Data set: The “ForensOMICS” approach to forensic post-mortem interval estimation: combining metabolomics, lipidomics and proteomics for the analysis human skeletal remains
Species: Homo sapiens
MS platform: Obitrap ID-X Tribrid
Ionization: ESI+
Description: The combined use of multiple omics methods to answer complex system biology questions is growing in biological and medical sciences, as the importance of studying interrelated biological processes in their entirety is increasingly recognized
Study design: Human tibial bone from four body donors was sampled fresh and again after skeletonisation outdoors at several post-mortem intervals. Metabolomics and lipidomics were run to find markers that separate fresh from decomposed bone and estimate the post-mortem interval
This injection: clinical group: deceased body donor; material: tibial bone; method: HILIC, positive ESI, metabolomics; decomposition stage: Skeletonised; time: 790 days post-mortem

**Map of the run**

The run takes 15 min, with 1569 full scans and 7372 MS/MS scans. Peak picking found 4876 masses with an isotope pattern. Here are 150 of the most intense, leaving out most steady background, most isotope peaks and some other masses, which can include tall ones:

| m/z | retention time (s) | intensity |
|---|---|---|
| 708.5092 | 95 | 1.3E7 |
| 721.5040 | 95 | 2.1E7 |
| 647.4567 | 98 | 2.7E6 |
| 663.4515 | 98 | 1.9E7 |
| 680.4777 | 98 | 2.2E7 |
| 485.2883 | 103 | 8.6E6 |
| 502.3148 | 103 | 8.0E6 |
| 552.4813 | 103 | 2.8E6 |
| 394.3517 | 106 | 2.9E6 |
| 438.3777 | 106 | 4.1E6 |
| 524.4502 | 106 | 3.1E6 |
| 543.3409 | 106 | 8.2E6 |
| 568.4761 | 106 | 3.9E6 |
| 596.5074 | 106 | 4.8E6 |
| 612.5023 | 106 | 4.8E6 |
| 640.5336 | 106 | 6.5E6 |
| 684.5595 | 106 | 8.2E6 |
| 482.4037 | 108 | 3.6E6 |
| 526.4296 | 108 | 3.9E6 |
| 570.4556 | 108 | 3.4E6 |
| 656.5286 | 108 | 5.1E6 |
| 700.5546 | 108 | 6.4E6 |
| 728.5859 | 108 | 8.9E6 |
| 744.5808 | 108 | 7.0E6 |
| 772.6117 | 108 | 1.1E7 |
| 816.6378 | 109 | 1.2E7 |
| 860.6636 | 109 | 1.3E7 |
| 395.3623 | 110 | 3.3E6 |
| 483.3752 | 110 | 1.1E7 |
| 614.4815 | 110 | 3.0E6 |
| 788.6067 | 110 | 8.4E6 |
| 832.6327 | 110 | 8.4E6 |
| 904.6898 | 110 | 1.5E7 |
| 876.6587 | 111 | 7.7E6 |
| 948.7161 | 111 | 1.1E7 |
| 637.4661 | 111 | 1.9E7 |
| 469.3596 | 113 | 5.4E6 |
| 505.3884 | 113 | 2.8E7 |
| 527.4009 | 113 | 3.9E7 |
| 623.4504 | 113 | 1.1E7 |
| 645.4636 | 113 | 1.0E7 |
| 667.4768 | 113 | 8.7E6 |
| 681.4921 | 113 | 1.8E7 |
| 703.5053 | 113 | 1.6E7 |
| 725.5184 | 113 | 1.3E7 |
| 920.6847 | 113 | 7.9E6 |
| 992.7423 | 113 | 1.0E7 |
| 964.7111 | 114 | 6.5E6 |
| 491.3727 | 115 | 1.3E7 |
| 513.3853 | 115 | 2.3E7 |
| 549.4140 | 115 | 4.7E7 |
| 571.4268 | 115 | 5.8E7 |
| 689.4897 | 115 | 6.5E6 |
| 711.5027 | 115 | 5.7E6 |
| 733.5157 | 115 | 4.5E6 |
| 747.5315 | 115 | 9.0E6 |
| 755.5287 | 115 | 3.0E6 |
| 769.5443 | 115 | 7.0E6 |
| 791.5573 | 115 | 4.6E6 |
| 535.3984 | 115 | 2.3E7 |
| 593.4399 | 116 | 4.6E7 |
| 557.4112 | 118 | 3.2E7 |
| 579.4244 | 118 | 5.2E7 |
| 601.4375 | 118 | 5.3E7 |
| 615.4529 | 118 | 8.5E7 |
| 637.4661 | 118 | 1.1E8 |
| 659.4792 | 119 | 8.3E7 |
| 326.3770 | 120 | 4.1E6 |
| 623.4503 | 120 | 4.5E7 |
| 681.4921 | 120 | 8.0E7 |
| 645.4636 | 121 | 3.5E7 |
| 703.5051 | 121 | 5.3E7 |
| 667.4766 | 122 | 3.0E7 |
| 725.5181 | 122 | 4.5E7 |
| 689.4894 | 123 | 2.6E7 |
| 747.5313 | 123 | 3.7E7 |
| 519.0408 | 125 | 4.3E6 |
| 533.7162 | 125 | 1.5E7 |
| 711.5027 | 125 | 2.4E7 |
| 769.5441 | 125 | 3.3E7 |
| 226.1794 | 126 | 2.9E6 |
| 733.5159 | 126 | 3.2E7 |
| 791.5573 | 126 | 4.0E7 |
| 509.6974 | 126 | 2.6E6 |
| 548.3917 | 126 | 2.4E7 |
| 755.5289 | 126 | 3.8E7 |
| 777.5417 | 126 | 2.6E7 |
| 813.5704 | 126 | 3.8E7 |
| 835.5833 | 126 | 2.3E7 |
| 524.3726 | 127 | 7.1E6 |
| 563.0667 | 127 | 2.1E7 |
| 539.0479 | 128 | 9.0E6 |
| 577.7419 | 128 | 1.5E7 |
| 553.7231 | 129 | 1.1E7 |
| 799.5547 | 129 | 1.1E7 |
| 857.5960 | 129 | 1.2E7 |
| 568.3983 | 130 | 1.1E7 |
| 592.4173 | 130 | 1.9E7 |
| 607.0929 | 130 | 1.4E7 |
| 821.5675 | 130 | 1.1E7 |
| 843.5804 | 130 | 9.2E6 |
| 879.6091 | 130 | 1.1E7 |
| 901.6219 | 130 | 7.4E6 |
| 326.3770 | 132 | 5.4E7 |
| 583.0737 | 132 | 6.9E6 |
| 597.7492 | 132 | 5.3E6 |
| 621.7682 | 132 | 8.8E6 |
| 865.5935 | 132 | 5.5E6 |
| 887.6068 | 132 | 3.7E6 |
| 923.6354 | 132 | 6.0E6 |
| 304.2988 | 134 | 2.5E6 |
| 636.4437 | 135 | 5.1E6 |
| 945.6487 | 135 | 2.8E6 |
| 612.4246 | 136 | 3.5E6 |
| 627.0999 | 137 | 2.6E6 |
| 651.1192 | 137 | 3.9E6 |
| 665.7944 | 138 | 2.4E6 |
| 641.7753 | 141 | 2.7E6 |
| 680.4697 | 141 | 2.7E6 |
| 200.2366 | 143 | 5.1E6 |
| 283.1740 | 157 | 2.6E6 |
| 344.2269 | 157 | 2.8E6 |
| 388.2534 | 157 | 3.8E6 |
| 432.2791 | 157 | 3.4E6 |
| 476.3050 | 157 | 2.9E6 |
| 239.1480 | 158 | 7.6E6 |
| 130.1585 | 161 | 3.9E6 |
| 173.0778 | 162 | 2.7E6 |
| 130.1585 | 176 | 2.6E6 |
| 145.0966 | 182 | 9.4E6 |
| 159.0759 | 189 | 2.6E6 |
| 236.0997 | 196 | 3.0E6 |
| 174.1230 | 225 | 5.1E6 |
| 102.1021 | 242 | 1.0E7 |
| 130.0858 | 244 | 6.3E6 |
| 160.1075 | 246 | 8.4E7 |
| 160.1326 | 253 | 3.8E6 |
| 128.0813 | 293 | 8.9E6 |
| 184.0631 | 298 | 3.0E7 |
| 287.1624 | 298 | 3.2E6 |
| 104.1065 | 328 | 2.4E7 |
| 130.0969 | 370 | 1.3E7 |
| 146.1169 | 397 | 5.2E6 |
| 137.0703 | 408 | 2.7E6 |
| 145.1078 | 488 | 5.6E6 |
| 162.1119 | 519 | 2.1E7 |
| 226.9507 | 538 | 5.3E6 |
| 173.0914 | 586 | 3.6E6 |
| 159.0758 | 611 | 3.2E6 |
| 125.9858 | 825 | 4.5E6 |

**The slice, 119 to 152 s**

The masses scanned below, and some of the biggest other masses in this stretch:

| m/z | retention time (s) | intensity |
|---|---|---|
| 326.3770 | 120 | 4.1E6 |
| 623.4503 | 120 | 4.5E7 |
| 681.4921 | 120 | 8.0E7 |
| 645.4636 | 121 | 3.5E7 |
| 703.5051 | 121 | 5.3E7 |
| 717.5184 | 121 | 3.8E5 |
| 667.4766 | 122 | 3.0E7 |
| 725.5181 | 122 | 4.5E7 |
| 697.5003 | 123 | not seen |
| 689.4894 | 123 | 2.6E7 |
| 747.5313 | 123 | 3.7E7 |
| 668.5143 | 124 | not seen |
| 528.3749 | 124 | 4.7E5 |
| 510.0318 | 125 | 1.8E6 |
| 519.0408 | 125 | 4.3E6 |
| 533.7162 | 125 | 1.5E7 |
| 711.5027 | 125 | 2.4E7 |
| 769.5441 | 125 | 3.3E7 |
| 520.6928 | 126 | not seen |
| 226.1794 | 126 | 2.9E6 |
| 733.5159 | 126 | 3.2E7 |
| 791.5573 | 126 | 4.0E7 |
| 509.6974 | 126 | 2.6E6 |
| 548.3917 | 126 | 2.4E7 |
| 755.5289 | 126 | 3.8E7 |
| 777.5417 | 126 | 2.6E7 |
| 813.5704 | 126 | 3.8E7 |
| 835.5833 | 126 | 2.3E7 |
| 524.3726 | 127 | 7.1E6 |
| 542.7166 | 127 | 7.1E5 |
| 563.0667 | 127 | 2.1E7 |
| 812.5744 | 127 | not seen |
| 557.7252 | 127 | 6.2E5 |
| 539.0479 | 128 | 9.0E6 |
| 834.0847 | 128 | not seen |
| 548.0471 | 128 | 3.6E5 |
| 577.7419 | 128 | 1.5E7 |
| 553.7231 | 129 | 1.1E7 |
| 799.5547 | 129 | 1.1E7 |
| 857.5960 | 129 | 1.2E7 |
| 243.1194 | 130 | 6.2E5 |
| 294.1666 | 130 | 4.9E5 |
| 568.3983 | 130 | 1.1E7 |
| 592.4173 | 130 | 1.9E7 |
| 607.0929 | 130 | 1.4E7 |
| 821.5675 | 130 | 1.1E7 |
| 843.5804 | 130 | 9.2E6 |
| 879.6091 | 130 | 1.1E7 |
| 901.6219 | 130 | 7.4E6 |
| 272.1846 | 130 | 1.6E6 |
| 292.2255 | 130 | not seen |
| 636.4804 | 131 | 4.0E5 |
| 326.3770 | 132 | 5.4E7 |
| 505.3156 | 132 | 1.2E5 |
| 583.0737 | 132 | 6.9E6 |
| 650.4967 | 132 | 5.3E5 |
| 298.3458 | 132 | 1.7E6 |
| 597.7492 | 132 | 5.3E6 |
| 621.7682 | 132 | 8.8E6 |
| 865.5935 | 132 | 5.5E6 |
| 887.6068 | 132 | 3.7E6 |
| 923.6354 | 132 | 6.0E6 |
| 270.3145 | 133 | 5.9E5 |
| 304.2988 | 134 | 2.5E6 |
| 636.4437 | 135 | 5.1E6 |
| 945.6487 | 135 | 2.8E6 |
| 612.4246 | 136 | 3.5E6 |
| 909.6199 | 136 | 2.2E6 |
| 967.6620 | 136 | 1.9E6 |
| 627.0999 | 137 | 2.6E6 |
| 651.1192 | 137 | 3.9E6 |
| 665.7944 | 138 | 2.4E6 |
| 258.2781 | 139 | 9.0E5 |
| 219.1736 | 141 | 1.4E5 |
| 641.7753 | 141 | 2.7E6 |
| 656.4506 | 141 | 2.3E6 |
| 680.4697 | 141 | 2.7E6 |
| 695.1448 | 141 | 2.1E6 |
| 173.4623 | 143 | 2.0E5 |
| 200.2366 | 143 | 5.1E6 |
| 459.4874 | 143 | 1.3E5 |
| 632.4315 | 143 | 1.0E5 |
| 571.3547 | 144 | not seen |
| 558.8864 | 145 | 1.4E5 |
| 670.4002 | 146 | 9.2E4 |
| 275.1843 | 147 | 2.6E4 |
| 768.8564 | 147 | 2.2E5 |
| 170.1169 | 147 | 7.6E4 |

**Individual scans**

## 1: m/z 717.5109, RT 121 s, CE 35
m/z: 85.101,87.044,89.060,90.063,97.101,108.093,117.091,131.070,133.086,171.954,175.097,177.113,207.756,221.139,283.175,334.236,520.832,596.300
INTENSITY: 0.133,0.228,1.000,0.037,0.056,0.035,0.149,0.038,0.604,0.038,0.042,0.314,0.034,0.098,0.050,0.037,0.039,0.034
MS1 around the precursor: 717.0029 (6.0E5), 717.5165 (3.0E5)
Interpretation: Formula: undetermined. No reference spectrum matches. The spectrum may be mixed.

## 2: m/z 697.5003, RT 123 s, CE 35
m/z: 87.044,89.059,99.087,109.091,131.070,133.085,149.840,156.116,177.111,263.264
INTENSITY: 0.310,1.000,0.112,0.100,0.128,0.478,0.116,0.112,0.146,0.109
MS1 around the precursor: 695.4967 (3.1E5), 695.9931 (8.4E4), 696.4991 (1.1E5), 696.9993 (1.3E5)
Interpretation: Formula: undetermined. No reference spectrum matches.

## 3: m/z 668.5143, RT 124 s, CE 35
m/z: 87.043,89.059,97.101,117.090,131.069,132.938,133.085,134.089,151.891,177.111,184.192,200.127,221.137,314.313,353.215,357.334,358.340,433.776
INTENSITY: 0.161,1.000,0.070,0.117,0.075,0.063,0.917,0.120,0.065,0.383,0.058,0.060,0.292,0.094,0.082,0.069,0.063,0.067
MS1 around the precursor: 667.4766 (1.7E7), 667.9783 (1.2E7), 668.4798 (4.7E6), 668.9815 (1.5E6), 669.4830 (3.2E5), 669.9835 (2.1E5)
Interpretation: Formula: undetermined. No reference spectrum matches.

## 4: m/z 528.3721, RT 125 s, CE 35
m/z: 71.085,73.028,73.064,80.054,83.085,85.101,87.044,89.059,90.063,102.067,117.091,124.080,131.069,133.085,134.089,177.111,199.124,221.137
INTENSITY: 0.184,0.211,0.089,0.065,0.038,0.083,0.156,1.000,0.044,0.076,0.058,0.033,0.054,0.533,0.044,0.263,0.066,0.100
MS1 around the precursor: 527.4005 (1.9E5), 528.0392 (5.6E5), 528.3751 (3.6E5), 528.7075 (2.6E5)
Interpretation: Likely multiply charged ion. This ion alone may not settle the call. (p = 0.90) The spectrum may be mixed.

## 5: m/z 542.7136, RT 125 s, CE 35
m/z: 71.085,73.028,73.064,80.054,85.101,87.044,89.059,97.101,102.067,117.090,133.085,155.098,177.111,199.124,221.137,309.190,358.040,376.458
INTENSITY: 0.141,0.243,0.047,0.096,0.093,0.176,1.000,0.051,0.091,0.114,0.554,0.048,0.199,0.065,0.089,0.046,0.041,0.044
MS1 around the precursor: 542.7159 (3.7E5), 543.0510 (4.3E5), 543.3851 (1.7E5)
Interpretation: Formula: undetermined. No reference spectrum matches. The spectrum may be mixed.

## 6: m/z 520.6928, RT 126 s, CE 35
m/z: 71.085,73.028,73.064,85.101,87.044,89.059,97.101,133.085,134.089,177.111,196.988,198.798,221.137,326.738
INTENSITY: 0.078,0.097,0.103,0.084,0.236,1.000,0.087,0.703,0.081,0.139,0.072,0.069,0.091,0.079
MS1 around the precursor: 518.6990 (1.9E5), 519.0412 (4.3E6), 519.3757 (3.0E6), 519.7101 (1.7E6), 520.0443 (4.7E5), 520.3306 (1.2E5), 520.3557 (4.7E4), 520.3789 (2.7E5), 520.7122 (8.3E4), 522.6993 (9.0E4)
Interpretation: Formula: undetermined. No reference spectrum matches.

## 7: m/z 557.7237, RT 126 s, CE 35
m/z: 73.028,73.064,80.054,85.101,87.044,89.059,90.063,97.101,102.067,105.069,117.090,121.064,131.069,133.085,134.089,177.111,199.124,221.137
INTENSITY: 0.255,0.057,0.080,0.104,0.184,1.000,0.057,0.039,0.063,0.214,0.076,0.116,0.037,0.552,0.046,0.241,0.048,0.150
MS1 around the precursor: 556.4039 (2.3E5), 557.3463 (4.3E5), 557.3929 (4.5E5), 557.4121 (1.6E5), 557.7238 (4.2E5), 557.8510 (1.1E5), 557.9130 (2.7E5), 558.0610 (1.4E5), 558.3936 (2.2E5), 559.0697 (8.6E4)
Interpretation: Formula: undetermined. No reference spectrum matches. The spectrum may be mixed.

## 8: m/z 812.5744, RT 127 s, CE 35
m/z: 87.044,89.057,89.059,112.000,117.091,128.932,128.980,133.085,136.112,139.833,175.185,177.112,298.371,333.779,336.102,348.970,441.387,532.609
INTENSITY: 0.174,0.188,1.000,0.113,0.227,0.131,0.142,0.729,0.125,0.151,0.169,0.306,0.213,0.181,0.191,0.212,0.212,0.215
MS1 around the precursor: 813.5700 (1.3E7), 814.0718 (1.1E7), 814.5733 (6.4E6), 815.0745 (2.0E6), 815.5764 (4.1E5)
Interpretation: Formula: undetermined. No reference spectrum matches.

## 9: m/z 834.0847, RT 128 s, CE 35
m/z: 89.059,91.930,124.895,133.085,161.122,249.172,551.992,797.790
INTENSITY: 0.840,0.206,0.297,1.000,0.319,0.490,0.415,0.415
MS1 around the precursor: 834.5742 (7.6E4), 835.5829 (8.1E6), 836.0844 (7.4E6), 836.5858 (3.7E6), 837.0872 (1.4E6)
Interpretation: Formula: undetermined. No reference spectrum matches.

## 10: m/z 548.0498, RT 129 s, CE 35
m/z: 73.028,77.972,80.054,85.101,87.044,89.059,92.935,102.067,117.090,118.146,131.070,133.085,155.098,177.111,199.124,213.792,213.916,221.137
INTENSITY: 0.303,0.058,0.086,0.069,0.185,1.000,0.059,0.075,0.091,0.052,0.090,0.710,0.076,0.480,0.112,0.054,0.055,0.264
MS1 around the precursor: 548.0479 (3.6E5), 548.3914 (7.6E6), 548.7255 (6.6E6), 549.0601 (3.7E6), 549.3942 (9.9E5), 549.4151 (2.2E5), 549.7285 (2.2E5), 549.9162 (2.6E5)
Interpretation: Formula: undetermined. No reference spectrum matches. The spectrum may be mixed.

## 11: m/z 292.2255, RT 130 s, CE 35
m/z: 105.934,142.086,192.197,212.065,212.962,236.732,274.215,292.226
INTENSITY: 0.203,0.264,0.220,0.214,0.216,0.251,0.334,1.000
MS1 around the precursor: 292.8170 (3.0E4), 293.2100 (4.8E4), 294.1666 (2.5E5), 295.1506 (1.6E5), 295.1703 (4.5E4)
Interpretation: Best ion formula, uncertain: C18H30NO2+.

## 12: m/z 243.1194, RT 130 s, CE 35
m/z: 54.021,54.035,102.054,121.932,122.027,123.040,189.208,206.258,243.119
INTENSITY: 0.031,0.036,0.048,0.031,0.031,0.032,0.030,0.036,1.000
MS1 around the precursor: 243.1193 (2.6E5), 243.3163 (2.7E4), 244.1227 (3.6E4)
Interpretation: The ion is C10H20NaO5+. This ion alone may not settle the call.

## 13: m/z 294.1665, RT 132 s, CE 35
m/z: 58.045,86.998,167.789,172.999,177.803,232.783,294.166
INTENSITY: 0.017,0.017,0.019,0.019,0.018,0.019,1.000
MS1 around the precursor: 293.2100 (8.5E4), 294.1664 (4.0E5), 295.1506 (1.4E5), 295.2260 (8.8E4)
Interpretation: The ion is C14H25NNaO4+. This ion alone may not settle the call.

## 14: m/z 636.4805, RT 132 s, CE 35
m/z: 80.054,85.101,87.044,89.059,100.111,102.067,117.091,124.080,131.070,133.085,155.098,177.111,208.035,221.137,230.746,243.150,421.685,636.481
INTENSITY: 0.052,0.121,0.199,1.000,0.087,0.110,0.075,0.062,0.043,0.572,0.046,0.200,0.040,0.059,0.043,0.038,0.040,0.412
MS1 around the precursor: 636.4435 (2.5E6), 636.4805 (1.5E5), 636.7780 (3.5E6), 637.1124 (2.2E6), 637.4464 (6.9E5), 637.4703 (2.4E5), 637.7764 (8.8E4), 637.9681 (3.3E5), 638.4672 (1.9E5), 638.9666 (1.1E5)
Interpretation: Formula: undetermined. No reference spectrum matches. The spectrum may be mixed.

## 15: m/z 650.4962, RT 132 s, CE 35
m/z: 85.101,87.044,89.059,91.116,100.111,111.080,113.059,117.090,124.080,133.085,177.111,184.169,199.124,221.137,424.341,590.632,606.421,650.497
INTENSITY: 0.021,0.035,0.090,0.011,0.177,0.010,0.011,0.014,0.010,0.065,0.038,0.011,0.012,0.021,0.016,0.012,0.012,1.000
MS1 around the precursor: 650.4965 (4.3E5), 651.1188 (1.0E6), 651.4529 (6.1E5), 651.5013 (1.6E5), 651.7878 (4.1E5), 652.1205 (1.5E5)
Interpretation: Formula: undetermined. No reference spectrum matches. The spectrum may be mixed.

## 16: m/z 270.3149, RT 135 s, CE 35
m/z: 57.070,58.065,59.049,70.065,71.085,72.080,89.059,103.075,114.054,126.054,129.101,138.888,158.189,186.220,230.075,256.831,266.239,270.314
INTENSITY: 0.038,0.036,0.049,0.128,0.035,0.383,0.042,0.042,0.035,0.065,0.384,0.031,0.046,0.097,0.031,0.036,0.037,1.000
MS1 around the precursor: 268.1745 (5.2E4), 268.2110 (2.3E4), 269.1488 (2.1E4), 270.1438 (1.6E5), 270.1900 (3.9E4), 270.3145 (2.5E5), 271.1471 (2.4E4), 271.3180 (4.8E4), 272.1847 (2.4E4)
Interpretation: Best ion formula, uncertain: C18H40N+. Possibly formed in the source.

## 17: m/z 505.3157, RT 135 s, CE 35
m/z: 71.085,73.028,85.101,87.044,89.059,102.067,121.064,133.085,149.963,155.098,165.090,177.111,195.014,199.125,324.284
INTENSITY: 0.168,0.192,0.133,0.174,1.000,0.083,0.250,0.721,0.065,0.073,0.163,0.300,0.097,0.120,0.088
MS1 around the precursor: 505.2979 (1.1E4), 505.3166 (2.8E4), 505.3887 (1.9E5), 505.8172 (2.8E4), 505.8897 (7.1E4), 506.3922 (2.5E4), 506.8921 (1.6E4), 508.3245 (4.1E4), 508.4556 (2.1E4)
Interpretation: Formula: undetermined. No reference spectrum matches. The spectrum may be mixed.

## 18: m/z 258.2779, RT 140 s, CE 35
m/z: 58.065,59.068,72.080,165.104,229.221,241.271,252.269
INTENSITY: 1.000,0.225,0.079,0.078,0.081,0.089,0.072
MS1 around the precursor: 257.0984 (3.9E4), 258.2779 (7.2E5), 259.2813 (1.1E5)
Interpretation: Best ion formula, uncertain: C16H36NO+. (p = 0.87).
Peak assignments:
  m/z 58.065 C3H8N+
  m/z 72.080 C4H10N+

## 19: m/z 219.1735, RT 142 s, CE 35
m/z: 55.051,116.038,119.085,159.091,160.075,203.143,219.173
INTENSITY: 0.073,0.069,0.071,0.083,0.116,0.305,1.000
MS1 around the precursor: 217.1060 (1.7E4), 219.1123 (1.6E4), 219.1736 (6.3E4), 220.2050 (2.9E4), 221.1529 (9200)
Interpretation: Best ion formula, uncertain: C15H23O+. (p = 0.87).
Peak assignments:
  m/z 119.085 C9H11+
  m/z 203.143 C14H19O+
  m/z 219.173 precursor

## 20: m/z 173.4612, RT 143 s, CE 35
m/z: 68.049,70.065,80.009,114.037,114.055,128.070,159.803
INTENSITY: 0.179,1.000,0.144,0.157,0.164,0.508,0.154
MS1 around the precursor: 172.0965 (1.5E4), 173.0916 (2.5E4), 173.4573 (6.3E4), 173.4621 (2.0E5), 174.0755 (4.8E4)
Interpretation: Formula: undetermined. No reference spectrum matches.

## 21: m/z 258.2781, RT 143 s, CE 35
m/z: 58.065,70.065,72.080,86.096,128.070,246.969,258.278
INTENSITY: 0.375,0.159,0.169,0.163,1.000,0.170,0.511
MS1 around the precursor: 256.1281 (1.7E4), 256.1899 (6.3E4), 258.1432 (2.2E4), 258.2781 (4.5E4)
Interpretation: Best ion formula, uncertain: C16H36NO+.

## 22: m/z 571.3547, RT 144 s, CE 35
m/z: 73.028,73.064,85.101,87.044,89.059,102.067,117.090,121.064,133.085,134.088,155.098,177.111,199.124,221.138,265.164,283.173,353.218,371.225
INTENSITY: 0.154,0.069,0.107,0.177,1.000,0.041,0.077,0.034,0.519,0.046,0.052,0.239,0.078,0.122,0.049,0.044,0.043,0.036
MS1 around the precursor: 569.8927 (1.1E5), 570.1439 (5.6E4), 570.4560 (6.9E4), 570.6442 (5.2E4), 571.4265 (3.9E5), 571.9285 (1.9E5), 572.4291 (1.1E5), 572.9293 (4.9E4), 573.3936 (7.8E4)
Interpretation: Formula: undetermined. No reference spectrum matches.

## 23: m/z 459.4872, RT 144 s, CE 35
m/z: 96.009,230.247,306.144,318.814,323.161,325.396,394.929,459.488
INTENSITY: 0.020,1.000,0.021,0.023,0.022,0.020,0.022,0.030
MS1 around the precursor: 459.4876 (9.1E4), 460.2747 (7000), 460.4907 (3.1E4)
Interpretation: Best ion formula, uncertain: C28H63N2O2+. A better scan would help confirm this. (p = 0.69).
Peak assignments:
  m/z 230.247 C14H32NO+
  m/z 459.488 precursor

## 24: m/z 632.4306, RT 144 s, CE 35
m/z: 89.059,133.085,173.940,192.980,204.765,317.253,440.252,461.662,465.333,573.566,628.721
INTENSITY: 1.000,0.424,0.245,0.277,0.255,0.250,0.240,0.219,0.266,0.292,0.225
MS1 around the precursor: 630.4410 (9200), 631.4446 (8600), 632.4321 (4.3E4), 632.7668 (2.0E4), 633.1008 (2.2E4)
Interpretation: Formula: undetermined. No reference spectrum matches.

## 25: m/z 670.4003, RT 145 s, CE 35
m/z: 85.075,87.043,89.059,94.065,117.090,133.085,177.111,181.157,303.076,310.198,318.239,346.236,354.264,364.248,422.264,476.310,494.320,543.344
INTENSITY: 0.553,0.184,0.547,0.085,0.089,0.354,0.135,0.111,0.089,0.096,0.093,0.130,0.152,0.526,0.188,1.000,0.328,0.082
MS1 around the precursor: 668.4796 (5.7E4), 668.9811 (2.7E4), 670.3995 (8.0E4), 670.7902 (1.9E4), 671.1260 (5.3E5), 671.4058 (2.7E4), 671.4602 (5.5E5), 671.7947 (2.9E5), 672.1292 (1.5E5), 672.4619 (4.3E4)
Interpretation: Formula: undetermined. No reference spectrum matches.

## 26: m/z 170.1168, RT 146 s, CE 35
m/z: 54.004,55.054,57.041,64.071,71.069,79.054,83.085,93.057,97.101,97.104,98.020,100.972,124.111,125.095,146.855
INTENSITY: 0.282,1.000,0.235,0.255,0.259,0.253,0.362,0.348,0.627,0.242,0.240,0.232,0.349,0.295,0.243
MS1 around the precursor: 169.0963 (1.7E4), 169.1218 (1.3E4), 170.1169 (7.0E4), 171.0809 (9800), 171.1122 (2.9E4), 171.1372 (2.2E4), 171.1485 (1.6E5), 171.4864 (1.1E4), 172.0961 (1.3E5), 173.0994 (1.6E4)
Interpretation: Likely formula C9H15NO2 ([M+H]+, ion C9H16NO2+). (p = 0.72).
Peak assignments:
  m/z 55.054 C4H7+
  m/z 79.054 C6H7+
  m/z 83.085 C6H11+
  m/z 93.057 C6H7N+•
  m/z 97.101 C7H13+
  m/z 124.111 C8H14N+
  m/z 125.095 C8H13O+

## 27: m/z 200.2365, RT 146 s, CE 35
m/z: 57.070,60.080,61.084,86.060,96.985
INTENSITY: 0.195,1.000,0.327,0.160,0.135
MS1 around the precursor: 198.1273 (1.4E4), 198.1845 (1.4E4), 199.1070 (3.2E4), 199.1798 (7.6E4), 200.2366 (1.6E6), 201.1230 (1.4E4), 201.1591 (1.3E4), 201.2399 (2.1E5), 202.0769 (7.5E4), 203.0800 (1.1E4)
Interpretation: [M]+ of C13H30N; a weak lead is decyltrimethylammonium ion, CCCCCCCCCC[N+](C)(C)C or something close to it. (p = 0.56).
Peak assignments:
  m/z 57.070 C4H9+
  m/z 60.080 C3H10N+

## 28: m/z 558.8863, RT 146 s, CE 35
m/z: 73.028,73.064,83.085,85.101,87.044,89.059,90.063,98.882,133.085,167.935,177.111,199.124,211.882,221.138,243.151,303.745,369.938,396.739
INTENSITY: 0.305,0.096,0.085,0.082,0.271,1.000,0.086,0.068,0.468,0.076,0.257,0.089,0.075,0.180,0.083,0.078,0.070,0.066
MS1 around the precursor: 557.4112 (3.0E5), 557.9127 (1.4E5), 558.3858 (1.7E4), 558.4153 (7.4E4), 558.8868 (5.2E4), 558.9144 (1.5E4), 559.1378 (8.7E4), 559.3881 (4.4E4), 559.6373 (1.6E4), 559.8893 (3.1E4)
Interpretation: Formula: undetermined. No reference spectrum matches. The spectrum may be mixed.

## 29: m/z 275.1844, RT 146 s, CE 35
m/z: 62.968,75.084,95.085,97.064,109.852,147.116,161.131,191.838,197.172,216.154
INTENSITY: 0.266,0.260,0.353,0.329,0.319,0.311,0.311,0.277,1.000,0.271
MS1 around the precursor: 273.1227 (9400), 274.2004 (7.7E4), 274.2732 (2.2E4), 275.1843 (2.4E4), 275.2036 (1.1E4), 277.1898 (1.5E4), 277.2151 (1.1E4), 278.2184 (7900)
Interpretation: The ion is C14H27O5+. A better scan would help confirm this. Much of the strong signal is not assigned to this ion.

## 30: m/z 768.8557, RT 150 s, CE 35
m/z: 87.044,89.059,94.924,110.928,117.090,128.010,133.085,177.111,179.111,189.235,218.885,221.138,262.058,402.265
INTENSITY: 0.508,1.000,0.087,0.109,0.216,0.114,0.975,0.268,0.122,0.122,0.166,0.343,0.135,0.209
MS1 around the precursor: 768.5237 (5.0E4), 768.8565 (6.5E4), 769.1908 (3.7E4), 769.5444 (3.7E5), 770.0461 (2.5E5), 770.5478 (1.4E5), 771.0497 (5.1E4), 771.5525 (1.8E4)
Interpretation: Formula: undetermined. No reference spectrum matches. The spectrum may be mixed.

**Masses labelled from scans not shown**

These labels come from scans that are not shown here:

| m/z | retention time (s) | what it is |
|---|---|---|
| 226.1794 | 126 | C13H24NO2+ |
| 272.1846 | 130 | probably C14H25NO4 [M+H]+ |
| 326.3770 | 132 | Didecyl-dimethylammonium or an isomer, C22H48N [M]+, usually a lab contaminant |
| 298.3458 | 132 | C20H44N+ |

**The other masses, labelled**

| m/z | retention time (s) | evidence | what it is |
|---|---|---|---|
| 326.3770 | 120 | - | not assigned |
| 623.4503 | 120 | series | probably a PEG-type polymer or detergent, in a series with steps of C2H4O |
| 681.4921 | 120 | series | probably a PEG-type polymer or detergent, in a series with steps of C2H4O |
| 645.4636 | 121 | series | probably a PEG-type polymer or detergent, in a series with steps of C2H4O |
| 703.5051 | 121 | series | probably a PEG-type polymer or detergent, in a series with steps of C2H4O |
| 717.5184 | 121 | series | probably a PEG-type polymer or detergent, in a series with steps of C2H4O |
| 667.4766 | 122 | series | probably a PEG-type polymer or detergent, in a series with steps of C2H4O |
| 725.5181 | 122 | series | probably a PEG-type polymer or detergent, in a series with steps of C2H4O |
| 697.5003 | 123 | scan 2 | not assigned |
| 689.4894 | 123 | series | probably a PEG-type polymer or detergent, in a series with steps of C2H4O |
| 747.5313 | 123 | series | probably a PEG-type polymer or detergent, in a series with steps of C2H4O |
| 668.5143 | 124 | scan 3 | not assigned |
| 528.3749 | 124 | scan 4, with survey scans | probably an isotope peak of 528.0403 |
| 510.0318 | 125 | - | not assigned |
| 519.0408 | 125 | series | probably a PEG-type polymer or detergent, in a series with steps of C2H4O |
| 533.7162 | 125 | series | probably a PEG-type polymer or detergent, in a series with steps of C2H4O |
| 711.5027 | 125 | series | probably a PEG-type polymer or detergent, in a series with steps of C2H4O |
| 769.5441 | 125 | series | probably a PEG-type polymer or detergent, in a series with steps of C2H4O |
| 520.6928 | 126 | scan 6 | not assigned |
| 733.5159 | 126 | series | probably a PEG-type polymer or detergent, in a series with steps of C2H4O |
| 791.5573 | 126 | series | probably a PEG-type polymer or detergent, in a series with steps of C2H4O |
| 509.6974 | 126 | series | probably a PEG-type polymer or detergent, in a series with steps of C2H4O |
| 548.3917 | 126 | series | probably a PEG-type polymer or detergent, in a series with steps of C2H4O |
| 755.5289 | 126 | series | probably a PEG-type polymer or detergent, in a series with steps of C2H4O |
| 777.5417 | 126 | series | probably a PEG-type polymer or detergent, in a series with steps of C2H4O |
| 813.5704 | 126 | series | probably a PEG-type polymer or detergent, in a series with steps of C2H4O |
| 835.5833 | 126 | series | probably a PEG-type polymer or detergent, in a series with steps of C2H4O |
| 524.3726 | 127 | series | probably a PEG-type polymer or detergent, in a series with steps of C2H4O |
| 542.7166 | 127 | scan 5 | not assigned |
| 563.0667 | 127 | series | probably a PEG-type polymer or detergent, in a series with steps of C2H4O |
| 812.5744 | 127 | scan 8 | not assigned |
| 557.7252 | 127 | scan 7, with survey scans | probably an isotope peak of 557.3910 |
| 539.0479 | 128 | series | probably a PEG-type polymer or detergent, in a series with steps of C2H4O |
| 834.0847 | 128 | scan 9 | not assigned |
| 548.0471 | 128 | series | probably a PEG-type polymer or detergent, in a series with steps of C2H4O |
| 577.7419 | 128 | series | probably a PEG-type polymer or detergent, in a series with steps of C2H4O |
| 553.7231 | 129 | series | probably a PEG-type polymer or detergent, in a series with steps of C2H4O |
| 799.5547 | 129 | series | probably a PEG-type polymer or detergent, in a series with steps of C2H4O |
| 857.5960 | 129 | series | probably a PEG-type polymer or detergent, in a series with steps of C2H4O |
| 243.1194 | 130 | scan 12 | probably C10H20NaO5+ |
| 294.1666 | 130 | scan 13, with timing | probably [M+Na]+ of the molecule that gives 272.1846 (C14H25NO4) |
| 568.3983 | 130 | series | probably a PEG-type polymer or detergent, in a series with steps of C2H4O |
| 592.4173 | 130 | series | probably a PEG-type polymer or detergent, in a series with steps of C2H4O |
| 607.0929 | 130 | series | probably a PEG-type polymer or detergent, in a series with steps of C2H4O |
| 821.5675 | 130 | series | probably a PEG-type polymer or detergent, in a series with steps of C2H4O |
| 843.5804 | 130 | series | probably a PEG-type polymer or detergent, in a series with steps of C2H4O |
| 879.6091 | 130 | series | probably a PEG-type polymer or detergent, in a series with steps of C2H4O |
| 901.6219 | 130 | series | probably a PEG-type polymer or detergent, in a series with steps of C2H4O |
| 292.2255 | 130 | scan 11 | tentatively C18H30NO2+ (not in the survey scan, so doubtful) |
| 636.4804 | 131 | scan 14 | not assigned |
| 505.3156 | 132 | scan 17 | not assigned |
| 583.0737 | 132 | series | probably a PEG-type polymer or detergent, in a series with steps of C2H4O |
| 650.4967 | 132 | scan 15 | not assigned |
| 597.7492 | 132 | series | probably a PEG-type polymer or detergent, in a series with steps of C2H4O |
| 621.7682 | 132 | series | probably a PEG-type polymer or detergent, in a series with steps of C2H4O |
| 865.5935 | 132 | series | probably a PEG-type polymer or detergent, in a series with steps of C2H4O |
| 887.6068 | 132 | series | probably a PEG-type polymer or detergent, in a series with steps of C2H4O |
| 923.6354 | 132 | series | probably a PEG-type polymer or detergent, in a series with steps of C2H4O |
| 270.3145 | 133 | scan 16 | tentatively C18H40N+ |
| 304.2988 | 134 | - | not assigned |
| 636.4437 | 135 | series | probably a PEG-type polymer or detergent, in a series with steps of C2H4O |
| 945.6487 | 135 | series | probably a PEG-type polymer or detergent, in a series with steps of C2H4O |
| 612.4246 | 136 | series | probably a PEG-type polymer or detergent, in a series with steps of C2H4O |
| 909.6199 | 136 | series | probably a PEG-type polymer or detergent, in a series with steps of C2H4O |
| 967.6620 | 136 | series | probably a PEG-type polymer or detergent, in a series with steps of C2H4O |
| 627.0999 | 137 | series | probably a PEG-type polymer or detergent, in a series with steps of C2H4O |
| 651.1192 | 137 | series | probably a PEG-type polymer or detergent, in a series with steps of C2H4O |
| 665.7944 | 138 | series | probably a PEG-type polymer or detergent, in a series with steps of C2H4O |
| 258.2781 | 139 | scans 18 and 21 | tentatively C16H36NO+ |
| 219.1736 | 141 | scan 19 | tentatively C15H23O+ |
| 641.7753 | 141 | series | probably a PEG-type polymer or detergent, in a series with steps of C2H4O |
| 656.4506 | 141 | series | probably a PEG-type polymer or detergent, in a series with steps of C2H4O |
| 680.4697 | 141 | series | probably a PEG-type polymer or detergent, in a series with steps of C2H4O |
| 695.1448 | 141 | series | probably a PEG-type polymer or detergent, in a series with steps of C2H4O |
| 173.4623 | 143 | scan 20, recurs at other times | not assigned (perhaps background, or a peak's tail) |
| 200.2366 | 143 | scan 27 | tentatively decyltrimethylammonium ion or an isomer, C13H30N [M]+, usually a lab contaminant |
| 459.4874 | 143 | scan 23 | tentatively C28H63N2O2+ |
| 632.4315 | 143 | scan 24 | not assigned |
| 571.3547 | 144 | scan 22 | not assigned |
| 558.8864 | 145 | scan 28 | not assigned |
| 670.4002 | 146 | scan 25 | not assigned |
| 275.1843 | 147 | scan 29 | probably C14H27O5+ (the spectrum may be mixed) |
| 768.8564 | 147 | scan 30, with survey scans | probably an isotope peak of 768.5220 |
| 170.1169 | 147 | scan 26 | probably C9H15NO2 [M+H]+ |

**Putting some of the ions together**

- At 130 s, 2 masses probably come from one molecule, C14H25NO4: 272.1846 [M+H]+ and 294.1666 [M+Na]+.